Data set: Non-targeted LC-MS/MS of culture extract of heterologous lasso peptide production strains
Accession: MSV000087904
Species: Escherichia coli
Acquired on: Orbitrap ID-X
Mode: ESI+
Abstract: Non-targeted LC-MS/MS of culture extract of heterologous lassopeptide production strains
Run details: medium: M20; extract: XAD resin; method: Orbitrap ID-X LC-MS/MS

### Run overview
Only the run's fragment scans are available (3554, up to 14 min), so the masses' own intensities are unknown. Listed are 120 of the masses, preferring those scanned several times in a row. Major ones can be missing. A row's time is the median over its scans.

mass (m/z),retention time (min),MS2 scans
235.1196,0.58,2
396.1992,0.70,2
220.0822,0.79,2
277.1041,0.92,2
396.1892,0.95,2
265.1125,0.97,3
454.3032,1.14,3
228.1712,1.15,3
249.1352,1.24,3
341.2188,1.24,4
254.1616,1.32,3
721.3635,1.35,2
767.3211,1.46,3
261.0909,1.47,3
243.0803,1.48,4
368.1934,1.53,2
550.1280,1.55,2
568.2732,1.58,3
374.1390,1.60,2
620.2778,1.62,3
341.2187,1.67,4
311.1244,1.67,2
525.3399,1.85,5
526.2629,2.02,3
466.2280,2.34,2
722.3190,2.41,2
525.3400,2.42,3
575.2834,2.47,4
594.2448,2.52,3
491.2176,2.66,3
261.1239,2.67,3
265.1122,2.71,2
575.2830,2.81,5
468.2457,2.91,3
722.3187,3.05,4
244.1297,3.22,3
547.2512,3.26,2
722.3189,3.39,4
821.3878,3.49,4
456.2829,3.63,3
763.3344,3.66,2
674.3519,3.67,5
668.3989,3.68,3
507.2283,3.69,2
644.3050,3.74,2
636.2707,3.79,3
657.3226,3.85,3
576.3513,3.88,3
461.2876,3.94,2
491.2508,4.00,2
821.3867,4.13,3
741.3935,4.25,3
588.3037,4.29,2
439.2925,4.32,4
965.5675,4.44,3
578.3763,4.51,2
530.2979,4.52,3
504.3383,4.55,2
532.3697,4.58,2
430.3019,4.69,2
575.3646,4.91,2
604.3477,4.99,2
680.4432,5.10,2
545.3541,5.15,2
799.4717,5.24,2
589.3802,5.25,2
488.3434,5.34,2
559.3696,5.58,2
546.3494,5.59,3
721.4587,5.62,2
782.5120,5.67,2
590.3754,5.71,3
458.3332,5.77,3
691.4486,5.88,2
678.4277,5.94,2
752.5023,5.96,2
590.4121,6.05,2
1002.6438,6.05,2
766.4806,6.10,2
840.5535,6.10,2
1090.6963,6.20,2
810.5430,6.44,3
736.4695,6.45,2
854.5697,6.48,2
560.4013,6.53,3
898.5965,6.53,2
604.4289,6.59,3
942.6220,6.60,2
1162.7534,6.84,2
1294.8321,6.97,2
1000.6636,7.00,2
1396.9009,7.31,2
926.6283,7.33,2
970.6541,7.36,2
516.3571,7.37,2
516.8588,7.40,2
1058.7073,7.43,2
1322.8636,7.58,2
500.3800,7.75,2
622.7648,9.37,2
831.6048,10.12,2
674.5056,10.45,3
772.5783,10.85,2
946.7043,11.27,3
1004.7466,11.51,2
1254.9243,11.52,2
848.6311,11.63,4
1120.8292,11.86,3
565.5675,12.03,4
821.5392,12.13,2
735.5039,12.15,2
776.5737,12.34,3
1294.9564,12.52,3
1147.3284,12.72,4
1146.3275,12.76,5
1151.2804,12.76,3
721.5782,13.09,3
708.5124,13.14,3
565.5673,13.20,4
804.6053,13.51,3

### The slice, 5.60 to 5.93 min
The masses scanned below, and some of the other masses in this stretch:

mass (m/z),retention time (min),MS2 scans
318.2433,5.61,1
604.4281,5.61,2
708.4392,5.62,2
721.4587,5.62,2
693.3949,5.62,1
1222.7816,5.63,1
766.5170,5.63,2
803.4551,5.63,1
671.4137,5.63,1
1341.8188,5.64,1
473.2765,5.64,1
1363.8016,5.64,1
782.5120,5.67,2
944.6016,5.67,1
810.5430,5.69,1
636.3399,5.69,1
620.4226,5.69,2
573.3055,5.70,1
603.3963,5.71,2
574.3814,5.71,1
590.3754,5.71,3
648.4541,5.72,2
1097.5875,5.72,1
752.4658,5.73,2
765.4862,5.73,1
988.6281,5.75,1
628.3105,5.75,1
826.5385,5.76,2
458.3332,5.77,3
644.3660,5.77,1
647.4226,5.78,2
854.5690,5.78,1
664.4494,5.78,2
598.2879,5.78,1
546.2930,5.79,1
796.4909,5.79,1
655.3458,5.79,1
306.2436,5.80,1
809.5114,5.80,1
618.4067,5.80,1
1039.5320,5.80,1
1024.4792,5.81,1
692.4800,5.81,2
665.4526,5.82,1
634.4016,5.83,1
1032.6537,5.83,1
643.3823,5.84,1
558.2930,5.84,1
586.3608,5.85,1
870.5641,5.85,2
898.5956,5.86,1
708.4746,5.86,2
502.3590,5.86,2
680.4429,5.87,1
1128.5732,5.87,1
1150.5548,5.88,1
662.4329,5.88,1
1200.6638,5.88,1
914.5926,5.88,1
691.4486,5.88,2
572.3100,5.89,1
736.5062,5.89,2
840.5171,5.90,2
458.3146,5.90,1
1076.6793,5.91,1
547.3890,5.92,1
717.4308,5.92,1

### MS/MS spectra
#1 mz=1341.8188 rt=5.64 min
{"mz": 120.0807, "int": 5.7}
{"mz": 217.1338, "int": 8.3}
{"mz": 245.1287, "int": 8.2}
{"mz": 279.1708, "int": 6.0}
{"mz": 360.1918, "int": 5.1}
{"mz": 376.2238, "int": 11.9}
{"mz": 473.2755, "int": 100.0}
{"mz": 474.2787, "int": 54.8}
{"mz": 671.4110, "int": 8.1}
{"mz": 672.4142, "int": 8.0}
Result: Best ion formula, uncertain: C70H109N12O14+.
Assigned peaks: 120.0807 = C8H10N+ | 217.1338 = C13H17N2O+ | 245.1287 = C14H17N2O2+ | 279.1708 = C15H23N2O3+ | 360.1918 = C19H26N3O4+

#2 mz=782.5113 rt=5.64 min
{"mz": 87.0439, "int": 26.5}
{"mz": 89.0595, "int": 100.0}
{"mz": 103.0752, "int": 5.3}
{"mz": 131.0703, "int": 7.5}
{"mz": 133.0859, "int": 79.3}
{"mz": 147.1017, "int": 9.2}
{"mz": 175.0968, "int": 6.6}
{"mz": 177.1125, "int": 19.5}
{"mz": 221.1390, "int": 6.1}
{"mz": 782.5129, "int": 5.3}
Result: Best ion formula, uncertain: C35H76NO17+.
Assigned peaks: 87.0439 = C4H7O2+ | 89.0595 = C4H9O2+ | 103.0752 = C5H11O2+ | 131.0703 = C6H11O3+ | 147.1017 = C7H15O3+ | 175.0968 = C8H15O4+ | 177.1125 = C8H17O4+ | 221.1390 = C10H21O5+ | 782.5129 = precursor

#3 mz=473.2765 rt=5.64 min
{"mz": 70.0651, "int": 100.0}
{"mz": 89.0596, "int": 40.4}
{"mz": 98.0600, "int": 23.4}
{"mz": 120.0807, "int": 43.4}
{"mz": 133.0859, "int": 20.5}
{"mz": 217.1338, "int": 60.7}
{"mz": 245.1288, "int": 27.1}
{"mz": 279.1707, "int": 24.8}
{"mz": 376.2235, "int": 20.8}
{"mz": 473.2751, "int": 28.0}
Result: C25H37N4O5+; most likely C25H36N4O5 as [M+H]+. No structure assigned. Class: Polypeptides.
Assigned peaks: 70.0651 = C4H8N+ | 98.0600 = C5H8NO+ | 120.0807 = C8H10N+ | 217.1338 = C13H17N2O+ | 245.1288 = C14H17N2O2+ | 279.1707 = C15H23N2O3+ | 376.2235 = C20H30N3O4+ | 473.2751 = precursor
Ranked candidates for C25H36N4O5 [M+H]+: CC(C)CC(NC(=O)C(Cc1ccccc1)NC(=O)C1CCCN1C(=O)C1CCCN1)C(=O)O (in silico) 16% | CCC(C)C(NC(=O)C(Cc1ccccc1)NC(=O)C1CCCN1C(=O)C1CCCN1)C(=O)O (in silico) 7% | none of these 77%

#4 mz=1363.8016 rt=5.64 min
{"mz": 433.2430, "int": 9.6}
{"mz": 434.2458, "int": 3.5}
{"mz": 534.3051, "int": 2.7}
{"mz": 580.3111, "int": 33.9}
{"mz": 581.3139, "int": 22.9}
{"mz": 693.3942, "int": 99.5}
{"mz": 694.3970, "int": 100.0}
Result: Best ion formula, uncertain: C70H108N12NaO14+. This ion alone may not settle the call. Much of the strong signal is not assigned to this ion.

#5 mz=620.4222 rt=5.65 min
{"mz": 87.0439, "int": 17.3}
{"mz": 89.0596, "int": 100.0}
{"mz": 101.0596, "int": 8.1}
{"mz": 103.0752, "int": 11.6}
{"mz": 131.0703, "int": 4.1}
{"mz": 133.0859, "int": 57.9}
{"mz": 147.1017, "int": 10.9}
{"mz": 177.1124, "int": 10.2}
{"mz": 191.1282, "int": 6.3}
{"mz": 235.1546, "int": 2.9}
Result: C28H62NO13+; most likely C28H58O13 as [M+NH4]+. No structure assigned. Class: Organooxygen compounds.
Assigned peaks: 87.0439 = C4H7O2+ | 89.0596 = C4H9O2+ | 101.0596 = C5H9O2+ | 103.0752 = C5H11O2+ | 131.0703 = C6H11O3+ | 147.1017 = C7H15O3+ | 177.1124 = C8H17O4+ | 191.1282 = C9H19O4+

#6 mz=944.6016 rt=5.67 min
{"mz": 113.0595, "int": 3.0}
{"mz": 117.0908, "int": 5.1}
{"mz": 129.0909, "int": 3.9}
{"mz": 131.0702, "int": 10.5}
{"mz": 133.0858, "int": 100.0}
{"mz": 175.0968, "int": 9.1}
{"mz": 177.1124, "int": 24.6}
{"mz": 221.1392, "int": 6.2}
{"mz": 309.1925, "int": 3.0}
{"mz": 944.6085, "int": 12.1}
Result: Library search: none. No formula scored well. Small ions: 131.0702 C6H11O3+, 117.0908 C6H13O2+.

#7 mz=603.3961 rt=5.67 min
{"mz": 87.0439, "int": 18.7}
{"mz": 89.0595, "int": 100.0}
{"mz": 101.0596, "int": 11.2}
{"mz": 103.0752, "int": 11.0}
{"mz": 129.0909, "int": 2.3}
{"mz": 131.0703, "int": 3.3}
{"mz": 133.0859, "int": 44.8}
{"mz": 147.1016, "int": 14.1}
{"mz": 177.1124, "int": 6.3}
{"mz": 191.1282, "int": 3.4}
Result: Comes out with scan 5, and together they fit one molecule, C28H58O13, as [M+NH4]+ there and [M+H]+ here. Tentatively OCCOCCOCCOCCOCCOCCCCOCCCCOCCOCCOCCOCCOCCO or a related isomer (C28H58O13, [M+H]+). Class: Organooxygen compounds.
Assigned peaks: 87.0439 = C4H7O2+ | 89.0595 = C4H9O2+ | 101.0596 = C5H9O2+ | 103.0752 = C5H11O2+ | 147.1016 = C7H15O3+ | 177.1124 = C8H17O4+

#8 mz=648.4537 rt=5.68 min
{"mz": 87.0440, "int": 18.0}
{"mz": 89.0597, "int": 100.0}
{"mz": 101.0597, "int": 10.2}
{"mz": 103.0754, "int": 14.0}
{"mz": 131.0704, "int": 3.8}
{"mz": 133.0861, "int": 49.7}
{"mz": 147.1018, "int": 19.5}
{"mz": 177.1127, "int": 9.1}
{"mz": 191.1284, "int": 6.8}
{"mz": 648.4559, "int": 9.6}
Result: C30H66NO13+; most likely C30H62O13 as [M+NH4]+. No structure assigned. Class: Organooxygen compounds.
Assigned peaks: 87.0440 = C4H7O2+ | 89.0597 = C4H9O2+ | 101.0597 = C5H9O2+ | 103.0754 = C5H11O2+ | 147.1018 = C7H15O3+ | 177.1127 = C8H17O4+ | 191.1284 = C9H19O4+ | 648.4559 = precursor

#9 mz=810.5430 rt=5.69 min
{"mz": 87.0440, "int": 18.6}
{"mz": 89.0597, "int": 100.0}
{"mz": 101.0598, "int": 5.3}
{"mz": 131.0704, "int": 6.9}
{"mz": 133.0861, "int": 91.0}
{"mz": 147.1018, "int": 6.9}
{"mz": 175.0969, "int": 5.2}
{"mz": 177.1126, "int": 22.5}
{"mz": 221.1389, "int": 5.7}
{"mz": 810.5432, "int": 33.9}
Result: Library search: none. No formula scored well. Small ions: 147.1018 C7H15O3+, 131.0704 C6H11O3+, 101.0598 C5H9O2+, 89.0597 C4H9O2+, 87.0440 C4H7O2+. Commonly read as 89.0597 (polyethylene glycol unit), though other structures fit.

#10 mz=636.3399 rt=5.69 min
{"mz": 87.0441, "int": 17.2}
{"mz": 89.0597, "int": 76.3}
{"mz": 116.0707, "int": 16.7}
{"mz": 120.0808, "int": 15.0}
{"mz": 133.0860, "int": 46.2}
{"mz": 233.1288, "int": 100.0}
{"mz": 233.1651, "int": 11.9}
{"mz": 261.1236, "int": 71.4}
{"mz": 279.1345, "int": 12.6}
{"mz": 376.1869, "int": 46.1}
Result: C34H46N5O7+; most likely C34H45N5O7 as [M+H]+. No structure assigned.
Assigned peaks: 87.0441 = C4H7O2+ | 116.0707 = C5H10NO2+ | 120.0808 = C8H10N+ | 233.1288 = C13H17N2O2+ | 233.1651 = C14H21N2O+ | 261.1236 = C14H17N2O3+ | 279.1345 = C14H19N2O4+ | 376.1869 = C19H26N3O5+

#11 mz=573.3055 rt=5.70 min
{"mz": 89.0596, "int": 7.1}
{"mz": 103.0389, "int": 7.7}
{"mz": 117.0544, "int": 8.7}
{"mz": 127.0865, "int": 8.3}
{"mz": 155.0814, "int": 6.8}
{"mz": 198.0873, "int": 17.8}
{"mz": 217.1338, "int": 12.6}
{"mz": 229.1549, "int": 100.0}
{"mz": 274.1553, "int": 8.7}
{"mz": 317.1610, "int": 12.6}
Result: C28H41N6O7+; most likely C28H40N6O7 as [M+H]+. No structure assigned.
Assigned peaks: 103.0389 = C4H7O3+ | 117.0544 = C5H9O3+ | 127.0865 = C6H11N2O+ | 155.0814 = C7H11N2O2+ | 198.0873 = C8H12N3O3+ | 217.1338 = C13H17N2O+ | 229.1549 = C11H21N2O3+ | 274.1553 = C15H20N3O2+ | 317.1610 = C16H21N4O3+

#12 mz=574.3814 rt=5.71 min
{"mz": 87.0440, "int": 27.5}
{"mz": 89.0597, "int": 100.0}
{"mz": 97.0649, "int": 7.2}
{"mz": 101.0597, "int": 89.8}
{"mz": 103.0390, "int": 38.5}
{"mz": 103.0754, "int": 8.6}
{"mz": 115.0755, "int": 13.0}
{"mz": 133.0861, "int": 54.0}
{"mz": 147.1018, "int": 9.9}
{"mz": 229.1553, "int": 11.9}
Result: Best ion formula, uncertain: C26H56NO12+. The call may need more than this one scan.
Assigned peaks: 87.0440 = C4H7O2+ | 89.0597 = C4H9O2+ | 97.0649 = C6H9O+ | 101.0597 = C5H9O2+ | 103.0390 = C4H7O3+ | 103.0754 = C5H11O2+ | 115.0755 = C6H11O2+ | 147.1018 = C7H15O3+
Ranked candidates for C26H52O12 [M+NH4]+: C=CCOCCOCCOCCOCCOCCOCCOCCOCCOCCOCCOCCOC 27% | COCCOCCOCCOCCOCCOCCOCCOCCOCCOCCOC1CCCCO1 3% | COCCOCCOCCOCCOCCOCCOCCOCCOCCOCCC(=O)OC(C)(C)C 3% | none of these 67%

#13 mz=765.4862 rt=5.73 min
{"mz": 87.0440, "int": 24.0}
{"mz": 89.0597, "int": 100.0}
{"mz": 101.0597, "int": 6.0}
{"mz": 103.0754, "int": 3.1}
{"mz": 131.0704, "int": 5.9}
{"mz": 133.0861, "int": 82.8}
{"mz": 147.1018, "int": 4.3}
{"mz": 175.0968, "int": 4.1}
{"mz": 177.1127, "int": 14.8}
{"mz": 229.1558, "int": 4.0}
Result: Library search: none. No formula scored well. Small ions: 131.0704 C6H11O3+, 101.0597 C5H9O2+, 89.0597 C4H9O2+, 87.0440 C4H7O2+. Commonly read as 89.0597 (polyethylene glycol unit), though other structures fit.

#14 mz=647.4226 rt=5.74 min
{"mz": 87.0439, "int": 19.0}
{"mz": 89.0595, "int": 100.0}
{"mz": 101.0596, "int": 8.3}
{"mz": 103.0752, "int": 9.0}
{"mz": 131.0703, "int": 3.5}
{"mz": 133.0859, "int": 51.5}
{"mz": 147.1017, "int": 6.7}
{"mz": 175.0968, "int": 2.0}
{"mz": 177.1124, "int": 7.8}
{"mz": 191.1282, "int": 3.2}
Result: Best ion formula, uncertain: C30H63O14+. Class: Organooxygen compounds.
Assigned peaks: 87.0439 = C4H7O2+ | 89.0595 = C4H9O2+ | 101.0596 = C5H9O2+ | 103.0752 = C5H11O2+ | 147.1017 = C7H15O3+ | 177.1124 = C8H17O4+

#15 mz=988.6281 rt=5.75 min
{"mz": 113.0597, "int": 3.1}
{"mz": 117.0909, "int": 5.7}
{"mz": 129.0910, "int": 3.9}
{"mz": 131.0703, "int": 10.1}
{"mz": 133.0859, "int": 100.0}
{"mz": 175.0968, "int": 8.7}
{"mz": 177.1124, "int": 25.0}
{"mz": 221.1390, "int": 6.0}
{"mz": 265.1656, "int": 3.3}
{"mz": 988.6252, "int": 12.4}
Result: Best ion formula, uncertain: C44H94NO22+.
Assigned peaks: 117.0909 = C6H13O2+ | 131.0703 = C6H11O3+ | 175.0968 = C8H15O4+ | 177.1124 = C8H17O4+ | 221.1390 = C10H21O5+ | 988.6252 = precursor

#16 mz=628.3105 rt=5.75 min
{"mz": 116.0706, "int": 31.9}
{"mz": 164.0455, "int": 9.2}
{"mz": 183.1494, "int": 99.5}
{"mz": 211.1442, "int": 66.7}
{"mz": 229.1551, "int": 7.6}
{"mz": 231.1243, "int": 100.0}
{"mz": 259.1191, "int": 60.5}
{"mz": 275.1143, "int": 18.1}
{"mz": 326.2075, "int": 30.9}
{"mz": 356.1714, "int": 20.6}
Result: C30H42N7O8+; most likely C30H41N7O8 as [M+H]+. No structure assigned.
Assigned peaks: 116.0706 = C5H10NO2+ | 164.0455 = C7H6N3O2+ | 183.1494 = C10H19N2O+ | 211.1442 = C11H19N2O2+ | 229.1551 = C11H21N2O3+ | 231.1243 = C12H15N4O+ | 259.1191 = C13H15N4O2+ | 275.1143 = C13H15N4O3+ | 326.2075 = C16H28N3O4+

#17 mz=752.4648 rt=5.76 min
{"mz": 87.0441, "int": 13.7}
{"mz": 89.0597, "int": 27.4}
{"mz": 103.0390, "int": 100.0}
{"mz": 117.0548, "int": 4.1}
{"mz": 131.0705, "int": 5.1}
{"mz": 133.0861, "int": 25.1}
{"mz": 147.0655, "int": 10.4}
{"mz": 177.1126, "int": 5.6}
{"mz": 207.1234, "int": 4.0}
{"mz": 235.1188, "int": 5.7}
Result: C33H70NO17+; most likely C33H66O17 as [M+NH4]+. No structure assigned. Class: Carboxylic acids and derivatives.
Assigned peaks: 87.0441 = C4H7O2+ | 89.0597 = C4H9O2+ | 103.0390 = C4H7O3+ | 117.0548 = C5H9O3+ | 131.0705 = C6H11O3+ | 147.0655 = C6H11O4+ | 177.1126 = C8H17O4+

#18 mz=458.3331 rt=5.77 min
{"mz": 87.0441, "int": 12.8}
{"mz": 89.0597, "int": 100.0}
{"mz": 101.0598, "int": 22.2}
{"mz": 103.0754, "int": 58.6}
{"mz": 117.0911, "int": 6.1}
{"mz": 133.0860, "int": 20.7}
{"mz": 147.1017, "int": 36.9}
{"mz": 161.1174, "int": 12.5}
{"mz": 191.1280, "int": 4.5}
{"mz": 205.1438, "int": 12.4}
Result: C21H48NO9+; most likely C21H44O9 as [M+NH4]+. No structure assigned. Class: Organooxygen compounds.
Assigned peaks: 87.0441 = C4H7O2+ | 89.0597 = C4H9O2+ | 101.0598 = C5H9O2+ | 103.0754 = C5H11O2+ | 117.0911 = C6H13O2+ | 147.1017 = C7H15O3+ | 161.1174 = C8H17O3+ | 191.1280 = C9H19O4+ | 205.1438 = C10H21O4+

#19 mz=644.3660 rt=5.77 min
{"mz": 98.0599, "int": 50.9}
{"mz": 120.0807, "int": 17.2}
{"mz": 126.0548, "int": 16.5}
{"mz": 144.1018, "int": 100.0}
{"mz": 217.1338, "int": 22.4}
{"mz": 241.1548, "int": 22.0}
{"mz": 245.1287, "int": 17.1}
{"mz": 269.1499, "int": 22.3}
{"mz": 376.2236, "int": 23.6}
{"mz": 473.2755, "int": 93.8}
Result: C33H50N5O8+; most likely C33H49N5O8 as [M+H]+. No structure assigned. Class: Polypeptides.
Assigned peaks: 98.0599 = C5H8NO+ | 120.0807 = C8H10N+ | 126.0548 = C6H8NO2+ | 144.1018 = C7H14NO2+ | 217.1338 = C13H17N2O+ | 241.1548 = C12H21N2O3+ | 245.1287 = C14H17N2O2+ | 269.1499 = C13H21N2O4+ | 376.2236 = C20H30N3O4+ | 473.2755 = C25H37N4O5+

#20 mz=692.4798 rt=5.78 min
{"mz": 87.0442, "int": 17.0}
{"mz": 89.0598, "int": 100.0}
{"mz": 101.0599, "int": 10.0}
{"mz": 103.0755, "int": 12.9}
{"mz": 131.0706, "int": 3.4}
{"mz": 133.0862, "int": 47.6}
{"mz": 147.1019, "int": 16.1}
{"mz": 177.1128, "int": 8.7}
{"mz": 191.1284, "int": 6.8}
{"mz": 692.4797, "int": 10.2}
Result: C32H70NO14+; most likely C32H66O14 as [M+NH4]+. No structure assigned. Class: Organooxygen compounds.
Assigned peaks: 87.0442 = C4H7O2+ | 89.0598 = C4H9O2+ | 101.0599 = C5H9O2+ | 103.0755 = C5H11O2+ | 147.1019 = C7H15O3+ | 177.1128 = C8H17O4+ | 191.1284 = C9H19O4+ | 692.4797 = precursor

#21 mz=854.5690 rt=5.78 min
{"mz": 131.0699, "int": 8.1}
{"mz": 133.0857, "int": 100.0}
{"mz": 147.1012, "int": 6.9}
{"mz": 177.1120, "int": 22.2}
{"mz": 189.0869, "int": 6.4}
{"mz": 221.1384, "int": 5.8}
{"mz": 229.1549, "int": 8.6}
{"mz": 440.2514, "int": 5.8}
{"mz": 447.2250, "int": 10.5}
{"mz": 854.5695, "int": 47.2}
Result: Best ion formula, uncertain: C39H84NO18+.
Assigned peaks: 131.0699 = C6H11O3+ | 147.1012 = C7H15O3+ | 177.1120 = C8H17O4+ | 221.1384 = C10H21O5+ | 447.2250 = C24H33NO7+• | 854.5695 = precursor

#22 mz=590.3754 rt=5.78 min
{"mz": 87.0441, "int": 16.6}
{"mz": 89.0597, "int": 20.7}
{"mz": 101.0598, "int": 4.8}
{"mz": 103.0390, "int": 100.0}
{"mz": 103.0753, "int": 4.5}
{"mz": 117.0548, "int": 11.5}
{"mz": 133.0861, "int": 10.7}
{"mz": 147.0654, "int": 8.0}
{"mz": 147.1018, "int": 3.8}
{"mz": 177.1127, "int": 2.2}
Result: C26H56NO13+; most likely C26H52O13 as [M+NH4]+. No structure assigned. Class: Carboxylic acids and derivatives.
Assigned peaks: 87.0441 = C4H7O2+ | 89.0597 = C4H9O2+ | 101.0598 = C5H9O2+ | 103.0390 = C4H7O3+ | 103.0753 = C5H11O2+ | 117.0548 = C5H9O3+ | 147.0654 = C6H11O4+
Ranked candidates for C26H52O13 [M+NH4]+: COC(=O)COCCOCCOCCOCCOCCOCCOCCOCCOCCOCCOC(C)C 7% | CC(C)(C)OC(=O)COCCOCCOCCOCCOCCOCCOCCOCCOCCOCCO 5% | none of these 88%

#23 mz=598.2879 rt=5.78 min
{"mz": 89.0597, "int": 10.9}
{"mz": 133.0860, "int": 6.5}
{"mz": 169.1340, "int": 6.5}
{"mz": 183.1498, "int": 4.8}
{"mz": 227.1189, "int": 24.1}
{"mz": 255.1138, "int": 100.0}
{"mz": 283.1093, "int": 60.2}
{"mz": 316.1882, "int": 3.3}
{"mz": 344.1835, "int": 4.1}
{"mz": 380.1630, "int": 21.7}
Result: C30H40N5O8+; most likely C30H39N5O8 as [M+H]+. No structure assigned.
Assigned peaks: 169.1340 = C9H17N2O+ | 183.1498 = C10H19N2O+ | 227.1189 = C14H15N2O+ | 255.1138 = C15H15N2O2+ | 380.1630 = C23H24O5+•

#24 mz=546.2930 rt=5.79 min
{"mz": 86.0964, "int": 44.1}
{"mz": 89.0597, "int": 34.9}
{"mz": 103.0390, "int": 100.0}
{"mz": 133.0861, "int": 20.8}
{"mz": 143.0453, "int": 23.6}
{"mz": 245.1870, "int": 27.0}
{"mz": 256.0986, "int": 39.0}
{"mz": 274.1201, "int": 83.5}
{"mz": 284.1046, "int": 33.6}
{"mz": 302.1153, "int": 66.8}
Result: C27H40N5O7+; most likely C27H39N5O7 as [M+H]+. No structure assigned. Class: Polypeptides.
Assigned peaks: 86.0964 = C5H12N+ | 103.0390 = C4H7O3+ | 143.0453 = C5H7N2O3+ | 245.1870 = C12H25N2O3+ | 274.1201 = C16H18O4+• | 284.1046 = C17H16O4+• | 302.1153 = C17H18O5+•

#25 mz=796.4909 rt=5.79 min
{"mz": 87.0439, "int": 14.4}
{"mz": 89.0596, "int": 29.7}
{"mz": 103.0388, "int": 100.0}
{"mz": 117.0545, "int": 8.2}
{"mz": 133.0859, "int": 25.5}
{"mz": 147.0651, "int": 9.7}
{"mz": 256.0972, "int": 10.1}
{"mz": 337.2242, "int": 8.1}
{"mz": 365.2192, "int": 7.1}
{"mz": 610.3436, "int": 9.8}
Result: C35H74NO18+; most likely C35H70O18 as [M+NH4]+. No structure assigned.
Assigned peaks: 87.0439 = C4H7O2+ | 89.0596 = C4H9O2+ | 103.0388 = C4H7O3+ | 117.0545 = C5H9O3+ | 147.0651 = C6H11O4+ | 256.0972 = C15H14NO3+

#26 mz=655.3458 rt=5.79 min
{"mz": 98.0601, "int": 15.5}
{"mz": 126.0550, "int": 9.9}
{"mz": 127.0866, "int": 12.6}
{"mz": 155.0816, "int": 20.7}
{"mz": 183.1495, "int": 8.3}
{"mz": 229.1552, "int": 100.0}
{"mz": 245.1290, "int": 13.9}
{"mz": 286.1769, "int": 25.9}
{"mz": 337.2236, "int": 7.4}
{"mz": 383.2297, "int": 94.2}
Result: Best ion formula, uncertain: C32H51N2O12+. This ion alone may not settle the call.
Assigned peaks: 98.0601 = C5H8NO+ | 126.0550 = C6H8NO2+ | 127.0866 = C6H11N2O+ | 155.0816 = C7H11N2O2+ | 183.1495 = C10H19N2O+ | 229.1552 = C11H21N2O3+ | 245.1290 = C14H17N2O2+ | 383.2297 = C20H33NO6+•

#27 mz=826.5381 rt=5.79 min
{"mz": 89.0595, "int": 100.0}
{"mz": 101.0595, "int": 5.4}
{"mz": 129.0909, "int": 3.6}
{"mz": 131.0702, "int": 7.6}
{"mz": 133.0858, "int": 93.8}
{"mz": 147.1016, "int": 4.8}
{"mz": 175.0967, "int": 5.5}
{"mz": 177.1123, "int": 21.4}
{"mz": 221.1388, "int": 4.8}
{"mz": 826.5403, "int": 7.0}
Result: C37H80NO18+; most likely C37H76O18 as [M+NH4]+. No structure assigned. Class: Organooxygen compounds.
Assigned peaks: 89.0595 = C4H9O2+ | 101.0595 = C5H9O2+ | 131.0702 = C6H11O3+ | 147.1016 = C7H15O3+ | 175.0967 = C8H15O4+ | 177.1123 = C8H17O4+ | 221.1388 = C10H21O5+ | 826.5403 = precursor

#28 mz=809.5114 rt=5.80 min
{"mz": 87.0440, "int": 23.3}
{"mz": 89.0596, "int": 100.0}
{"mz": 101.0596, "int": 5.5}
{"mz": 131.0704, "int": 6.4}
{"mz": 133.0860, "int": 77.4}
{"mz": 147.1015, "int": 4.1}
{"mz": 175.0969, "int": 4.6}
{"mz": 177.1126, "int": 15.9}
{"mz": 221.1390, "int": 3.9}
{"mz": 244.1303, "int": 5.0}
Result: Elutes with scan 27, and together they fit one molecule, C37H76O18, as [M+NH4]+ there and [M+H]+ here. So this ion is probably C37H77O18+.
Assigned peaks: 87.0440 = C4H7O2+ | 89.0596 = C4H9O2+ | 101.0596 = C5H9O2+ | 131.0704 = C6H11O3+ | 147.1015 = C7H15O3+ | 175.0969 = C8H15O4+ | 177.1126 = C8H17O4+

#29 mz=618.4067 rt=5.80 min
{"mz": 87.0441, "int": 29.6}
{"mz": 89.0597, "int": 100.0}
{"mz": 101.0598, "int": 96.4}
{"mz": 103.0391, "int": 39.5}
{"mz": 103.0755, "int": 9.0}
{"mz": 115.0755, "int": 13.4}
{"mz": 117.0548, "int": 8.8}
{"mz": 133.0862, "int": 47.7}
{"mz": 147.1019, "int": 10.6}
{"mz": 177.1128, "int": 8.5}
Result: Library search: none. Tentative formulas, best first: C28H60NO13+ 0.37. Small ions: 147.1019 C7H15O3+, 117.0548 C5H9O3+, 115.0755 C6H11O2+, 103.0755 C5H11O2+, 103.0391 C4H7O3+, 101.0598 C5H9O2+, 89.0597 C4H9O2+, 87.0441 C4H7O2+. Commonly read as 89.0597 (polyethylene glycol unit), though other structures fit.

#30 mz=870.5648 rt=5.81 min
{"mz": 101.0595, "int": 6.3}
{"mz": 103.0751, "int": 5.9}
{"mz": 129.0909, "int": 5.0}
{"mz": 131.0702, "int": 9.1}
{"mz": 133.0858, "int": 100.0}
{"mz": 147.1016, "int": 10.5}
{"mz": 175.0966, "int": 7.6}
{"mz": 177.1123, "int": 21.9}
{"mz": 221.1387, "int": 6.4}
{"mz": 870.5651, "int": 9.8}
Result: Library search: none. No formula scored well. Small ions: 147.1016 C7H15O3+, 131.0702 C6H11O3+, 103.0751 C5H11O2+, 101.0595 C5H9O2+.

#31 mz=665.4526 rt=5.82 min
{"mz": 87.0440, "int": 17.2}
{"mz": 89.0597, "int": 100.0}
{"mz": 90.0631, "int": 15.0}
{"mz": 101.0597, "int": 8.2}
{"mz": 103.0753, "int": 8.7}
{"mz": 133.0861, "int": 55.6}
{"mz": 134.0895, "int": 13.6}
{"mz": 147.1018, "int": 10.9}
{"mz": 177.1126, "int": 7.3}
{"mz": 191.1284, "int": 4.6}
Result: C30H66NO14+; most likely C30H62O14 as [M+NH4]+. No structure assigned. Class: Organooxygen compounds. What was isolated is the M+1 isotope of that ion.

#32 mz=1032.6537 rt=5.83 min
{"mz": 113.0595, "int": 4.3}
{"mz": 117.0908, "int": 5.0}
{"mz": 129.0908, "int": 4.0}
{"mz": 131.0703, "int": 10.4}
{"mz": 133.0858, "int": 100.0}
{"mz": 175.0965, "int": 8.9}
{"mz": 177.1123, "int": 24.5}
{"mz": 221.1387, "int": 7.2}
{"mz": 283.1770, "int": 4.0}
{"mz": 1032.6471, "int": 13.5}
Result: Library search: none. No formula scored well. Small ions: 131.0703 C6H11O3+.

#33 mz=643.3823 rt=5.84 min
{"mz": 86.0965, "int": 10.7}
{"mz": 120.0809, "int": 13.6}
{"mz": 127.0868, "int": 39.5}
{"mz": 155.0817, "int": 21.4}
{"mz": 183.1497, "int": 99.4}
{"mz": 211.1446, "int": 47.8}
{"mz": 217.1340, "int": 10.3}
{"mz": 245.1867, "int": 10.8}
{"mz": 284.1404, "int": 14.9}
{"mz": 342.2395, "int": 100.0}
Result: Tentatively CCC(C)C(NC(=O)C1CCCN1C(=O)C(Cc1ccccc1)NC(=O)C1CCCN1C(=O)CN)C(=O)NC(CC(C)C)C(=O)O or a related isomer (C33H50N6O7, [M+H]+). Class: Polypeptides.
Assigned peaks: 86.0965 = C5H12N+ | 120.0809 = C8H10N+ | 127.0868 = C6H11N2O+ | 155.0817 = C7H11N2O2+ | 183.1497 = C10H19N2O+ | 211.1446 = C11H19N2O2+ | 217.1340 = C13H17N2O+ | 245.1867 = C12H25N2O3+ | 284.1404 = C16H18N3O2+ | 342.2395 = C17H32N3O4+
Ranked candidates for C33H50N6O7 [M+H]+: CCC(C)C(NC(=O)C1CCCN1C(=O)C(Cc1ccccc1)NC(=O)C1CCCN1C(=O)CN)C(=O)NC(CC(C)C)C(=O)O 18% | CCC(C)C(NC(=O)C(NC(=O)C1CCCN1C(=O)C(Cc1ccccc1)NC(=O)C1CCCN1C(=O)CN)C(C)CC)C(=O)O 10% | CC(C)CC(NC(=O)C(CC(C)C)NC(=O)C1CCCN1C(=O)C(Cc1ccccc1)NC(=O)C1CCCN1C(=O)CN)C(=O)O (in silico) 3% | none of these 69%

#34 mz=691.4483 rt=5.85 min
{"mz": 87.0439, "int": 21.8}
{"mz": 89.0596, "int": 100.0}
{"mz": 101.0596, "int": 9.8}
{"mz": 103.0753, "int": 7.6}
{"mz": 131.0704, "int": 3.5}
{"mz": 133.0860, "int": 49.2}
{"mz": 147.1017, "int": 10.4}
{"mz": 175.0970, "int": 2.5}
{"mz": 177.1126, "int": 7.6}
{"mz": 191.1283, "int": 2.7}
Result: Best ion formula, uncertain: C32H67O15+.
Assigned peaks: 87.0439 = C4H7O2+ | 89.0596 = C4H9O2+ | 101.0596 = C5H9O2+ | 103.0753 = C5H11O2+ | 147.1017 = C7H15O3+ | 177.1126 = C8H17O4+

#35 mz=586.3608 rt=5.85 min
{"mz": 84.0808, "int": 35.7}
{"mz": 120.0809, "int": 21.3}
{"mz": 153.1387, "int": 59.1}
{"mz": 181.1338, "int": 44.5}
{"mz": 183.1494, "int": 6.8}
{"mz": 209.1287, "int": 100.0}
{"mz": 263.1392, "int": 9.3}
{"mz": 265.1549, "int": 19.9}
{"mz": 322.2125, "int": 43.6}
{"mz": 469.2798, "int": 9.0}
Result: C31H48N5O6+; most likely C31H47N5O6 as [M+H]+. No structure assigned.
Assigned peaks: 84.0808 = C5H10N+ | 120.0809 = C8H10N+ | 153.1387 = C9H17N2+ | 181.1338 = C10H17N2O+ | 183.1494 = C10H19N2O+ | 209.1287 = C11H17N2O2+ | 263.1392 = C14H19N2O3+ | 265.1549 = C14H21N2O3+ | 322.2125 = C17H28N3O3+ | 469.2798 = C26H37N4O4+

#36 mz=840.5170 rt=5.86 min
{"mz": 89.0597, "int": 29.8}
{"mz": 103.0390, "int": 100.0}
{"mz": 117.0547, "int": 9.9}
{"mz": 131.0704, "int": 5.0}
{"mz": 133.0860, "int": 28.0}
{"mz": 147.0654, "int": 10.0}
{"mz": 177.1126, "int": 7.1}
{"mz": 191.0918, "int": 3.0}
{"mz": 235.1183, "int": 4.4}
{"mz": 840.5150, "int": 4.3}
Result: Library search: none. No formula scored well. Small ions: 147.0654 C6H11O4+, 117.0547 C5H9O3+, 103.0390 C4H7O3+, 89.0597 C4H9O2+. Commonly read as 89.0597 (polyethylene glycol unit), though other structures fit.

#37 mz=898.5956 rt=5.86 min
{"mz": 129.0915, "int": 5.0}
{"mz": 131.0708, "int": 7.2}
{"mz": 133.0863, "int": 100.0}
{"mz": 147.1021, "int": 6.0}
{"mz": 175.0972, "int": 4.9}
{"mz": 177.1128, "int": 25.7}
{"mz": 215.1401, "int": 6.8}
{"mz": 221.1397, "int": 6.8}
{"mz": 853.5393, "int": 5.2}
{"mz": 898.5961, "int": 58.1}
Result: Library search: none. No formula scored well. Small ions: 147.1021 C7H15O3+, 131.0708 C6H11O3+.

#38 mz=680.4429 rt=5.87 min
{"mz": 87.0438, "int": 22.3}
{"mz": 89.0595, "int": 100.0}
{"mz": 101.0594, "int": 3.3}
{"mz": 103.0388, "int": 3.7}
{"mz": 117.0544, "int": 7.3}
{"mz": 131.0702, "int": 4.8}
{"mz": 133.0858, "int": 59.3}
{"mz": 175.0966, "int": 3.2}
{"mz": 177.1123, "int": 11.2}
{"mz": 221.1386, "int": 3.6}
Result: Tentatively OCCOCCOCCOCCOCCOCCOCCCCOCCOCCOCCOCCOCCOCCOCCO or a related isomer (C30H62O15, [M+NH4]+). Class: Organooxygen compounds.
Assigned peaks: 87.0438 = C4H7O2+ | 89.0595 = C4H9O2+ | 117.0544 = C5H9O3+ | 131.0702 = C6H11O3+ | 177.1123 = C8H17O4+

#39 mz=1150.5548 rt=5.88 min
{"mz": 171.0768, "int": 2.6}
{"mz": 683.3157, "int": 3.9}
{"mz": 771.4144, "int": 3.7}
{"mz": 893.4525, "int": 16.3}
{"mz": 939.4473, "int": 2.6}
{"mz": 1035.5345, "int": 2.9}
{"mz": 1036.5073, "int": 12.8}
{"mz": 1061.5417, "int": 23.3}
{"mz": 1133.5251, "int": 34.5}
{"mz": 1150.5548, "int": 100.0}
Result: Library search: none. No formula scored well. Losses from the precursor: NH3 to 1133.5251. Small ions: 171.0768 C7H11N2O3+.

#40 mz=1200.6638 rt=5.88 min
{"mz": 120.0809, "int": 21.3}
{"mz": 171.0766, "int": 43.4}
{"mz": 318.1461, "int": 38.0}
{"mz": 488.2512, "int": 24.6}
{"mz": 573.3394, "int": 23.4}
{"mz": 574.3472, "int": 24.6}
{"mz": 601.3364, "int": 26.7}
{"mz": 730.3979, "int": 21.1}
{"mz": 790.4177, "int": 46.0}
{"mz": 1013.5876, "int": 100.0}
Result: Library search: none. No formula scored well. Small ions: 171.0766 C7H11N2O3+, 120.0809 C8H10N+. Commonly read as 120.0809 (phenylalanine immonium), though other structures fit.

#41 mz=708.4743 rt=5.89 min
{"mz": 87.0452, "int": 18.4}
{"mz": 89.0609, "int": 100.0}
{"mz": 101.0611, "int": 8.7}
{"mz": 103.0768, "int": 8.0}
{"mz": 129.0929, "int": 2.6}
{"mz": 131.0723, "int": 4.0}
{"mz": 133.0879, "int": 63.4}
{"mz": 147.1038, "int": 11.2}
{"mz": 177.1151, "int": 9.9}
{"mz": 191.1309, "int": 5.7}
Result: Best ion formula, uncertain: C32H70NO15+. This ion alone may not settle the call.

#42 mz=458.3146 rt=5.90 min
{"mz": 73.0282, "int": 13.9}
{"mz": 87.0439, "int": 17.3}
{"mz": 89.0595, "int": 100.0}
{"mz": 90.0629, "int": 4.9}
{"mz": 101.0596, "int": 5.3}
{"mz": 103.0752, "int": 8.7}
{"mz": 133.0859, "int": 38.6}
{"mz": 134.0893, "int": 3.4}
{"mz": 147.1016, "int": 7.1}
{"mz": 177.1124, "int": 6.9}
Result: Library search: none. No formula scored well. Small ions: 147.1016 C7H15O3+, 103.0752 C5H11O2+, 101.0596 C5H9O2+, 89.0595 C4H9O2+, 87.0439 C4H7O2+, 73.0282 C3H5O2+. Commonly read as 89.0595 (polyethylene glycol unit), though other structures fit.

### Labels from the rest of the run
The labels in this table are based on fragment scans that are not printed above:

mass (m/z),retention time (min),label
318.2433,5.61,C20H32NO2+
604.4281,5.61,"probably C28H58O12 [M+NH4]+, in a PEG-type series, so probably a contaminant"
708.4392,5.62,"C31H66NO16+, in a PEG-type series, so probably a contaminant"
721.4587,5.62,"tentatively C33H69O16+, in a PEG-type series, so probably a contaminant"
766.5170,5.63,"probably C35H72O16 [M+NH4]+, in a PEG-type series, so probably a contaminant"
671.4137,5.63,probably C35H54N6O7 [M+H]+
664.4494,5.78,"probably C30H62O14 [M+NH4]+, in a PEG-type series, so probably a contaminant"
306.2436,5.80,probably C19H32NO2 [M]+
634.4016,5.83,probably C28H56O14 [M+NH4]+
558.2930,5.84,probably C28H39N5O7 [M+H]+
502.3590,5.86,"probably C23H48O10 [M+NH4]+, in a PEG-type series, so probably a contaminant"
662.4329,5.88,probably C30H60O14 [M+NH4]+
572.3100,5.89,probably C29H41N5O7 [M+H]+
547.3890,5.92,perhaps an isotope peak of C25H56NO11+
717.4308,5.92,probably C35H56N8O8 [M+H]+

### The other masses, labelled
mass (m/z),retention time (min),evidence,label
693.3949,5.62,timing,probably [M+Na]+ of the molecule that gives 671.4137 (C35H54N6O7)
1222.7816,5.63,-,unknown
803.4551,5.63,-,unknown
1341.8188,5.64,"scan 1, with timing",probably [2M+H]+ of the molecule that gives 671.4137 (C35H54N6O7)
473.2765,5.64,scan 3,probably C25H36N4O5 [M+H]+
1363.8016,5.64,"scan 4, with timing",probably [2M+Na]+ of the molecule that gives 671.4137 (C35H54N6O7)
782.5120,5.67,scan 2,"tentatively C35H76NO17+, in a PEG-type series, so probably a contaminant"
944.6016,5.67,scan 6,unknown
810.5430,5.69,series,"probably an ethoxylated polymer, one of a series 44.026 Da apart in neutral mass"
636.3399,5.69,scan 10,probably C34H45N5O7 [M+H]+
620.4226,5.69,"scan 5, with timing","probably [M+NH4]+ of the molecule that gives 603.3963 (tentatively OCCOCCOCCOCCOCCOCCCCOCCCCOCCOCCOCCOCCOCCO or an isomer), usually a lab contaminant"
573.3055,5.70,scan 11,probably C28H40N6O7 [M+H]+
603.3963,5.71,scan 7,"tentatively OCCOCCOCCOCCOCCOCCCCOCCCCOCCOCCOCCOCCOCCO or an isomer, C28H58O13 [M+H]+, usually a lab contaminant"
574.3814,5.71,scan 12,tentatively C26H56NO12+
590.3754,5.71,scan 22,probably C26H52O13 [M+NH4]+
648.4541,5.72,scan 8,"probably C30H62O13 [M+NH4]+, in a PEG-type series, so probably a contaminant"
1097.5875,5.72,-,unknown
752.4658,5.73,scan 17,"probably C33H66O17 [M+NH4]+, in a PEG-type series, so probably a contaminant"
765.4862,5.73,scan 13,unknown
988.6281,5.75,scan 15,tentatively C44H94NO22+
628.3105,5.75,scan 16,probably C30H41N7O8 [M+H]+
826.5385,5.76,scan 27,"probably C37H76O18 [M+NH4]+, in a PEG-type series, so probably a contaminant"
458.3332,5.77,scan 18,"probably C21H44O9 [M+NH4]+, in a PEG-type series, so probably a contaminant"
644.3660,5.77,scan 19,probably C33H49N5O8 [M+H]+
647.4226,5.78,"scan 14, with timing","probably [M+H]+ of the molecule that gives 664.4494 (C30H62O14), in a PEG-type series, so probably a contaminant"
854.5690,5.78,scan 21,"tentatively C39H84NO18+, in a PEG-type series, so probably a contaminant"
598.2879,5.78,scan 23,probably C30H39N5O8 [M+H]+
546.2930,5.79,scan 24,probably C27H39N5O7 [M+H]+
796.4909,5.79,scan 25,probably C35H70O18 [M+NH4]+
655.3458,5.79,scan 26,tentatively C32H51N2O12+
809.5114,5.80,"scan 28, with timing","probably [M+H]+ of the molecule that gives 826.5385 (C37H76O18), in a PEG-type series, so probably a contaminant"
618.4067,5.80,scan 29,unknown
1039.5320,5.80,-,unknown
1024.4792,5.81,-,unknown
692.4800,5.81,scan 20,"probably C32H66O14 [M+NH4]+, in a PEG-type series, so probably a contaminant"
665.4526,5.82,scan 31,perhaps an isotope peak of C30H66NO14+
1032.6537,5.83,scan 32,unknown
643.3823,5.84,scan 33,"tentatively CCC(C)C(NC(=O)C1CCCN1C(=O)C(Cc1ccccc1)NC(=O)C1CCCN1C(=O)CN)C(=O)NC(CC(C)C)C(=O)O or an isomer, C33H50N6O7 [M+H]+"
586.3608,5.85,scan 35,probably C31H47N5O6 [M+H]+
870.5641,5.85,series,"probably an ethoxylated polymer, one of a series 44.026 Da apart in neutral mass"
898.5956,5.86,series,"probably an ethoxylated polymer, one of a series 44.026 Da apart in neutral mass"
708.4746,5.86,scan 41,"tentatively C32H70NO15+, in a PEG-type series, so probably a contaminant"
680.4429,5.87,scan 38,"tentatively OCCOCCOCCOCCOCCOCCOCCCCOCCOCCOCCOCCOCCOCCOCCO or an isomer, C30H62O15 [M+NH4]+, usually a lab contaminant"
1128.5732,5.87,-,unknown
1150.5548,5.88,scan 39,unknown
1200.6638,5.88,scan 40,unknown
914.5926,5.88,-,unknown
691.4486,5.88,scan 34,"tentatively C32H67O15+, in a PEG-type series, so probably a contaminant"
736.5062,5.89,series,"probably an ethoxylated polymer, one of a series 44.026 Da apart in neutral mass"
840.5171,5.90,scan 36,unknown
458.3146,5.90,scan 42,unknown
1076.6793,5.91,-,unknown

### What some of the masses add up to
- At 5.63 min, 4 masses probably come from one molecule, C35H54N6O7: 671.4137 [M+H]+, 693.3949 [M+Na]+, 1341.8188 [2M+H]+ and 1363.8016 [2M+Na]+.
- At 5.71 min, 2 masses probably come from one molecule, tentatively OCCOCCOCCOCCOCCOCCCCOCCCCOCCOCCOCCOCCOCCO or an isomer (C28H58O13), usually a lab contaminant: 603.3963 [M+H]+ and 620.4226 [M+NH4]+.
- At 5.76 min, 2 masses probably come from one molecule, C37H76O18, in a PEG-type series, so probably a contaminant: 826.5385 [M+NH4]+ and 809.5114 [M+H]+.
- At 5.78 min, 2 masses probably come from one molecule, C30H62O14, in a PEG-type series, so probably a contaminant: 664.4494 [M+NH4]+ and 647.4226 [M+H]+.